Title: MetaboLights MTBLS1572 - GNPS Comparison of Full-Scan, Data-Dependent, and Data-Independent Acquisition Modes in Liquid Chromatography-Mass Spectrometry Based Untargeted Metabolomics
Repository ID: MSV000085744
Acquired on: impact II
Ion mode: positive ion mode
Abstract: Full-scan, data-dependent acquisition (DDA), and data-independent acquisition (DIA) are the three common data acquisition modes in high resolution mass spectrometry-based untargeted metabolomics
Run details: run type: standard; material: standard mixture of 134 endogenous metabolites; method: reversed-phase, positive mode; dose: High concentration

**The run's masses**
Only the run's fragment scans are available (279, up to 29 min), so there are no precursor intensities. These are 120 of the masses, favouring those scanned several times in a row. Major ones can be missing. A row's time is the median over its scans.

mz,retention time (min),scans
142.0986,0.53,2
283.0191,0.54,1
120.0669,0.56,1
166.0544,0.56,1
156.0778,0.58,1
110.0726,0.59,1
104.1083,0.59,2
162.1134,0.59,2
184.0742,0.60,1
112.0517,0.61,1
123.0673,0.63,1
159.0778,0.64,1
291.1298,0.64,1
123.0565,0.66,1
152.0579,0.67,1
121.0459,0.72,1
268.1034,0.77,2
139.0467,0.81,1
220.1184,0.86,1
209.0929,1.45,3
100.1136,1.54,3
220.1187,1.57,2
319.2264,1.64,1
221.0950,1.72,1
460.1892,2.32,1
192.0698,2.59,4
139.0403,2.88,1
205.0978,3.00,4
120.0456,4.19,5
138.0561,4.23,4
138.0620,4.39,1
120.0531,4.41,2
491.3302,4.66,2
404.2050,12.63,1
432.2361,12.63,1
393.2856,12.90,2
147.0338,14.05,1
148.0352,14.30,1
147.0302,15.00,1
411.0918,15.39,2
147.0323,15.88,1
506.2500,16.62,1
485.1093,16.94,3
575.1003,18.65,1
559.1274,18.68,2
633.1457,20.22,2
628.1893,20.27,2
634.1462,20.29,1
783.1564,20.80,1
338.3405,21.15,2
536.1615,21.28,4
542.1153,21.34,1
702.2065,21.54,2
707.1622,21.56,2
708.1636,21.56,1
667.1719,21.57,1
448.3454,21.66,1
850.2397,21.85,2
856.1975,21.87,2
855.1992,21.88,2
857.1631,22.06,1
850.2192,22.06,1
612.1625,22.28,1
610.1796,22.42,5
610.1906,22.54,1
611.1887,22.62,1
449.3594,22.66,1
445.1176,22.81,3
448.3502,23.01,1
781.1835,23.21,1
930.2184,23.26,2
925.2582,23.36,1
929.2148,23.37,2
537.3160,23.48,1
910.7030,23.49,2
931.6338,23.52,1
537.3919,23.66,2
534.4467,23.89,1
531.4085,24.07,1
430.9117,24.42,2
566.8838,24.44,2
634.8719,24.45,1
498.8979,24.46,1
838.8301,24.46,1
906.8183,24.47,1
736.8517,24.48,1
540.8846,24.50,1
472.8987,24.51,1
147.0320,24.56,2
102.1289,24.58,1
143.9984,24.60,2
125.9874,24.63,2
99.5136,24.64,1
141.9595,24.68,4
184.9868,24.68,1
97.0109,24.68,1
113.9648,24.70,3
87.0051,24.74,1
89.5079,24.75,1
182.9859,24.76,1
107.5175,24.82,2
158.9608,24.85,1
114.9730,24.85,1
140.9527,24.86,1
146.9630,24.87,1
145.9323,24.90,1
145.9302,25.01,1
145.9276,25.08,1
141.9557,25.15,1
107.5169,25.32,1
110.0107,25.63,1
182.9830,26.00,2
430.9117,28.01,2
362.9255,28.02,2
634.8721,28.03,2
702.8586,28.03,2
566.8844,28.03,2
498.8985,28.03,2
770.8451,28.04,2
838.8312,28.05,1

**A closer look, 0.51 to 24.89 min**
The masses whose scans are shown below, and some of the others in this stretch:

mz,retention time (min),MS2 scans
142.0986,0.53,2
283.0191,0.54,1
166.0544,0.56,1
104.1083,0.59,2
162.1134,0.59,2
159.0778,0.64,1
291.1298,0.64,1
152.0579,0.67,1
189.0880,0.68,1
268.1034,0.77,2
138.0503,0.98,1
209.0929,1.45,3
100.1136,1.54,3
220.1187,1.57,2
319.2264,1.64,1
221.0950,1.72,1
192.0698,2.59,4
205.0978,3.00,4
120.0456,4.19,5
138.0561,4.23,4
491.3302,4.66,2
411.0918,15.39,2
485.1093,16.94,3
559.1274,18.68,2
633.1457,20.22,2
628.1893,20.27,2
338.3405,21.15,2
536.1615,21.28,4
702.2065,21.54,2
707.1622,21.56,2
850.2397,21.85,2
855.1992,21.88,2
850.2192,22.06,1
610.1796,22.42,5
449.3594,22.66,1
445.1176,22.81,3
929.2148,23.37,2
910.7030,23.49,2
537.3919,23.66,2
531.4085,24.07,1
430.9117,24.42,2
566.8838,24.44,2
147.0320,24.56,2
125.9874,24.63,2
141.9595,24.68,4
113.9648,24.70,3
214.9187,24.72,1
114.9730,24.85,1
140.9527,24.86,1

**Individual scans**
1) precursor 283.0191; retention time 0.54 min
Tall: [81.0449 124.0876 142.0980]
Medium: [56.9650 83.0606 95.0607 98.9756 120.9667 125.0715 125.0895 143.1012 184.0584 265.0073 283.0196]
Mass differences fit C6H10O5 to 120.9667. Tentative formulas, best first: C10H12BrN4O+ 0.19. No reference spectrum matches.

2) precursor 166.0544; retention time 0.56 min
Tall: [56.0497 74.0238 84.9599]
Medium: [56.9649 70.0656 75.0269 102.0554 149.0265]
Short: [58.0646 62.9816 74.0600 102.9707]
Likely Methionine sulfoxide, C[S+]([O-])CCC(N)C(=O)O (C5H11NO3S, [M+H]+).
Peak formulas, by exact mass:
56.0497 = C3H6N+ (loss of C2H6O3S)
70.0656 = C4H8N+ (loss of CH4O3S)
74.0238 = C2H4NO2+ (loss of C3H8OS)
74.0600 = C3H8NO+ (loss of C2H4O2S)
102.0554 = C4H8NO2+ (*CCC(N)C(=O)O)
149.0265 = C5H9O3S+ (loss of NH3)
Structure candidates for C5H11NO3S [M+H]+, most likely first:
Methionine sulfoxide, C[S+]([O-])CCC(N)C(=O)O (0.79)
something else (0.21)

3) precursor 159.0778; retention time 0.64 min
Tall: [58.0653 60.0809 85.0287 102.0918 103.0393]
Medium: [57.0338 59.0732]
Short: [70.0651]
Ion formula probably C6H11N2O3+.
Peak formulas, by exact mass:
57.0338 = C3H5O+ (loss of C3H6N2O2)
58.0653 = C3H8N+ (loss of C3H3NO3)
60.0809 = C3H10N+ (loss of C3HNO3)
70.0651 = C4H8N+ (loss of C2H3NO3)
85.0287 = C4H5O2+ (loss of C2H6N2O)
103.0393 = C4H7O3+ (loss of C2H4N2)

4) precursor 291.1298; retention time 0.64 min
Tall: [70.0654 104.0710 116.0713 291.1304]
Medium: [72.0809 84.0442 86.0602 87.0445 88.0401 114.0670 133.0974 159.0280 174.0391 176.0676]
Likely Argininosuccinic acid, N=C(NCCCC(N)C(=O)O)NC(CC(=O)O)C(=O)O (C10H18N4O6, [M+H]+).
Peak formulas, by exact mass:
70.0654 = C4H8N+
72.0809 = C4H10N+
84.0442 = C4H6NO+
86.0602 = C4H8NO+
87.0445 = C4H7O2+
88.0401 = C3H6NO2+
104.0710 = C4H10NO2+ (*CCC(N)C(=O)O)
114.0670 = C4H8N3O+ (loss of C6H11NO5)
116.0713 = C5H10NO2+ (*CCCC(N)C(=O)O)
133.0974 = C5H13N2O2+ (*NCCCC(N)C(=O)O)
174.0391 = C6H8NO5+ (loss of C4H11N3O)
176.0676 = C5H10N3O4+ (*NC(=N)NC(CC(=O)O)C(=O)O)
291.1304 = precursor
Structure candidates for C10H18N4O6 [M+H]+, most likely first:
Argininosuccinic acid, N=C(NCCCC(N)C(=O)O)NC(CC(=O)O)C(=O)O (0.84)
N=C(N)N(CCCC(N)C(=O)O)C(CC(=O)O)C(=O)O (0.03)
something else (0.13)

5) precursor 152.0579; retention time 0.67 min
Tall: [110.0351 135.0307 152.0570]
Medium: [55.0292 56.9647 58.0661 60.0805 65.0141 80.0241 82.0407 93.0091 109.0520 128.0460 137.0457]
[M+H]+, C5H5N5O, N=c1nc(O)c2nc[nH]c2[nH]1, guanine [level 2].
Peak formulas, by exact mass:
55.0292 = C2H3N2+ (loss of C3H3N3O)
65.0141 = C3HN2+ (loss of C2H5N3O)
80.0241 = C3H2N3+ (loss of C2H4N2O)
82.0407 = C3H4N3+ (loss of C2H2N2O)
93.0091 = C4HN2O+ (loss of CH5N3)
110.0351 = C4H4N3O+ (loss of CH2N2)
135.0307 = C5H3N4O+ (loss of NH3)
152.0570 = precursor

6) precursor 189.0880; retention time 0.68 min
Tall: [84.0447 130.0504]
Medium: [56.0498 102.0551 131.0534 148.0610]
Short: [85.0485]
Tentatively Aceglutamide, CC(=O)NC(CCC(N)=O)C(=O)O (C7H12N2O4, [M+H]+).
Peak formulas, by exact mass:
56.0498 = C3H6N+ (loss of C4H7NO4)
84.0447 = C4H6NO+ (loss of C3H7NO3)
102.0551 = C4H8NO2+ (loss of C3H5NO2)
130.0504 = C5H8NO3+ (loss of C2H5NO)
148.0610 = C5H10NO4+ (loss of C2H3N)
Structure candidates for C7H12N2O4 [M+H]+, most likely first:
Aceglutamide, CC(=O)NC(CCC(N)=O)C(=O)O (0.66)
something else (0.34)

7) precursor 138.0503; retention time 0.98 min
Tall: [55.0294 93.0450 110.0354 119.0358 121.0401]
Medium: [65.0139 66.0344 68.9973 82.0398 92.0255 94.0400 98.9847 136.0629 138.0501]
Formula: undetermined. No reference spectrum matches.

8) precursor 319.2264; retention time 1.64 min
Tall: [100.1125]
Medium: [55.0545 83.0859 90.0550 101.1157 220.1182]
By mass alone: 100.1125 C6H14N+, 90.0550 C3H8NO2+, 83.0859 C6H11+, 55.0545 C4H7+. Formula: undetermined. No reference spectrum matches.

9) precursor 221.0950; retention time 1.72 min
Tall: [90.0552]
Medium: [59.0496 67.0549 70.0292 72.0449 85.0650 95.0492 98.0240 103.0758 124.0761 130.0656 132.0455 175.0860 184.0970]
Ion formula probably C11H13N2O3+.
Peak formulas, by exact mass:
59.0496 = C3H7O+ (loss of C8H6N2O2)
67.0549 = C5H7+ (loss of C6H6N2O3)
70.0292 = C3H4NO+ (loss of C8H9NO2)
72.0449 = C3H6NO+ (loss of C8H7NO2)
85.0650 = C5H9O+ (loss of C6H4N2O2)
90.0552 = C3H8NO2+ (loss of C8H5NO)
95.0492 = C6H7O+ (loss of C5H6N2O2)
98.0240 = C4H4NO2+ (loss of C7H9NO)
124.0761 = C7H10NO+ (loss of C4H3NO2)
130.0656 = C9H8N+ (loss of C2H5NO3)
132.0455 = C8H6NO+ (loss of C3H7NO2)
175.0860 = C10H11N2O+ (loss of CH2O2)
Structure candidates for C11H12N2O3 [M+H]+, most likely first:
Oxindolylalanine, NC(CC1C(=O)Nc2ccccc21)C(=O)O (0.14)
something else (0.86)

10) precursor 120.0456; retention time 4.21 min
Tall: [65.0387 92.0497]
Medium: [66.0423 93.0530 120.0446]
Tentatively 2-Aminobenzoic acid, Nc1ccccc1C(=O)O (C7H7NO2, [M+H-H2O]+).
Peak formulas, by exact mass:
65.0387 = C5H5+ (loss of C2HNO)
92.0497 = C6H6N+ (loss of CO)
120.0446 = precursor
Structure candidates for C7H7NO2 [M+H-H2O]+, most likely first:
2-Aminobenzoic acid, Nc1ccccc1C(=O)O (0.59)
something else (0.41)

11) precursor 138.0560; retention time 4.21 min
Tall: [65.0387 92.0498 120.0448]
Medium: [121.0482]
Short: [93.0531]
Elutes with scan 10, and together they fit one molecule, C7H7NO2, as [M+H-H2O]+ there and [M+H]+ here. Neutral formula C7H7NO2 ([M+H]+); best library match 2-Aminobenzoic acid, SMILES Nc1ccccc1C(=O)O.
Peak formulas, by exact mass:
65.0387 = C5H5+ (loss of C2H3NO2)
92.0498 = C6H6N+ (loss of CH2O2)
120.0448 = C7H6NO+ (loss of H2O)

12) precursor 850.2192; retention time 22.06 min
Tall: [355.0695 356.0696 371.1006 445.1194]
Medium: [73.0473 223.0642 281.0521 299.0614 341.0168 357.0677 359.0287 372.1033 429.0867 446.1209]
Formula: undetermined. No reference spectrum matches. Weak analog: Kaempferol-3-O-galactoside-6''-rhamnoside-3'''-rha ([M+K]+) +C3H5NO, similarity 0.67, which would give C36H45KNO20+.

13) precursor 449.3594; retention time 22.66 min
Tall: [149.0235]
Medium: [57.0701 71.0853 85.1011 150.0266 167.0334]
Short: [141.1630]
By mass alone: 85.1011 C6H13+, 71.0853 C5H11+, 57.0701 C4H9+. Formula: undetermined. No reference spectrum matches.

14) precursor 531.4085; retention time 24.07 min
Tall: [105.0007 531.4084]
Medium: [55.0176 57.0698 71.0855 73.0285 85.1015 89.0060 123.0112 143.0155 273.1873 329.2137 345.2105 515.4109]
[M+H]+ of C30H58O5S; probably CCCCCCCCCCCCOC(=O)CCSCCC(=O)OCCCCCCC(O)CCCCC or a near isomer. Likely class: Carboxylic acids and derivatives.
Peak formulas, by exact mass:
55.0176 = C3H3O+
57.0698 = C4H9+
71.0855 = C5H11+
73.0285 = C3H5O2+
85.1015 = C6H13+
89.0060 = C3H5OS+
105.0007 = C3H5O2S+
123.0112 = C3H7O3S+
143.0155 = C6H7O2S+
329.2137 = C18H33O3S+
345.2105 = C18H33O4S+ (loss of C12H26O)
531.4084 = precursor

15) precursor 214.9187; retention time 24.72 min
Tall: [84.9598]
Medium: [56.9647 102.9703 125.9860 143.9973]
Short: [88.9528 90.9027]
Likely inorganic or metal-containing ion.

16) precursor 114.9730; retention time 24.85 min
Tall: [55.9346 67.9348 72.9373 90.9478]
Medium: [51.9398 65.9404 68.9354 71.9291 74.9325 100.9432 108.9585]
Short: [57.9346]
Likely inorganic or metal-containing ion.

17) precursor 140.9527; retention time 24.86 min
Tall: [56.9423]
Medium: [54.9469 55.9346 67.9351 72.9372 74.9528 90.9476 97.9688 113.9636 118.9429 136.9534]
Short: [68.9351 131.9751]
Likely inorganic or metal-containing ion.

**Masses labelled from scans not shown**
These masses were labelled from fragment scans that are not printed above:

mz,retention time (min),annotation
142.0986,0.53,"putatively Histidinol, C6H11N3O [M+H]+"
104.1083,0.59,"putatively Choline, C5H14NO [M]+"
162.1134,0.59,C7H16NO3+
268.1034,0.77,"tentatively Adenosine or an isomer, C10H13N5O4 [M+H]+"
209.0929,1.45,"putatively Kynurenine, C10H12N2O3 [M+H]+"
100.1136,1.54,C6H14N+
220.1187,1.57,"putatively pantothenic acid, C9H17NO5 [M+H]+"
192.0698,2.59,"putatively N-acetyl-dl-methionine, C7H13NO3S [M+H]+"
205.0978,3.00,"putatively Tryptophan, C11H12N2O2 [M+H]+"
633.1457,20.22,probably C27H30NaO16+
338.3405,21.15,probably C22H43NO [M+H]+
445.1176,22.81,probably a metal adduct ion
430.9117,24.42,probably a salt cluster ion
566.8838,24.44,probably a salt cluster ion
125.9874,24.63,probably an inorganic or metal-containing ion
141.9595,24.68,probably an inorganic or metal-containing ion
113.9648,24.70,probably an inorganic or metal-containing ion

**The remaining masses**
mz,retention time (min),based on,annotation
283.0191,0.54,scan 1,not assigned
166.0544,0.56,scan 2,"likely Methionine sulfoxide, C5H11NO3S [M+H]+"
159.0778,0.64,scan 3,tentatively C6H11N2O3+
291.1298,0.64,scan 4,"likely Argininosuccinic acid, C10H18N4O6 [M+H]+"
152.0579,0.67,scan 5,"putatively guanine, C5H5N5O [M+H]+"
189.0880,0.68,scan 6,"tentatively Aceglutamide, C7H12N2O4 [M+H]+"
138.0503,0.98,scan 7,not assigned
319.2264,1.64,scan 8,not assigned
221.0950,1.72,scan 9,tentatively C11H13N2O3+
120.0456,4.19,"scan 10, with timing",probably [M+H-H2O]+ of the molecule that gives 138.0561 (putatively 2-Aminobenzoic acid)
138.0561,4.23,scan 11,"putatively 2-Aminobenzoic acid, C7H7NO2 [M+H]+"
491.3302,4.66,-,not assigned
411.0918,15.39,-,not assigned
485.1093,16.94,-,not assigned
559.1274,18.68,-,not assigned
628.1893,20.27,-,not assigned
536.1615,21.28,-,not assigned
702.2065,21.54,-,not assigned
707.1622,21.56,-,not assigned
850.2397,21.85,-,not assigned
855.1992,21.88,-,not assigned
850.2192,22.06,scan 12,not assigned
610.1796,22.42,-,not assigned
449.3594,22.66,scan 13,not assigned
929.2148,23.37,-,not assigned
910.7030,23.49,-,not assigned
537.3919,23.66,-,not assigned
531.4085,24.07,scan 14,"likely CCCCCCCCCCCCOC(=O)CCSCCC(=O)OCCCCCCC(O)CCCCC or an isomer, C30H58O5S [M+H]+, usually a lab contaminant"
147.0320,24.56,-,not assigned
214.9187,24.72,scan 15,probably an inorganic or metal-containing ion
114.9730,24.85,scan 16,probably an inorganic or metal-containing ion
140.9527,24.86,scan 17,probably an inorganic or metal-containing ion

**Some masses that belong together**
- At 4.23 min, 2 masses probably come from one molecule, putatively 2-Aminobenzoic acid (C7H7NO2): 138.0561 [M+H]+ and 120.0456 [M+H-H2O]+.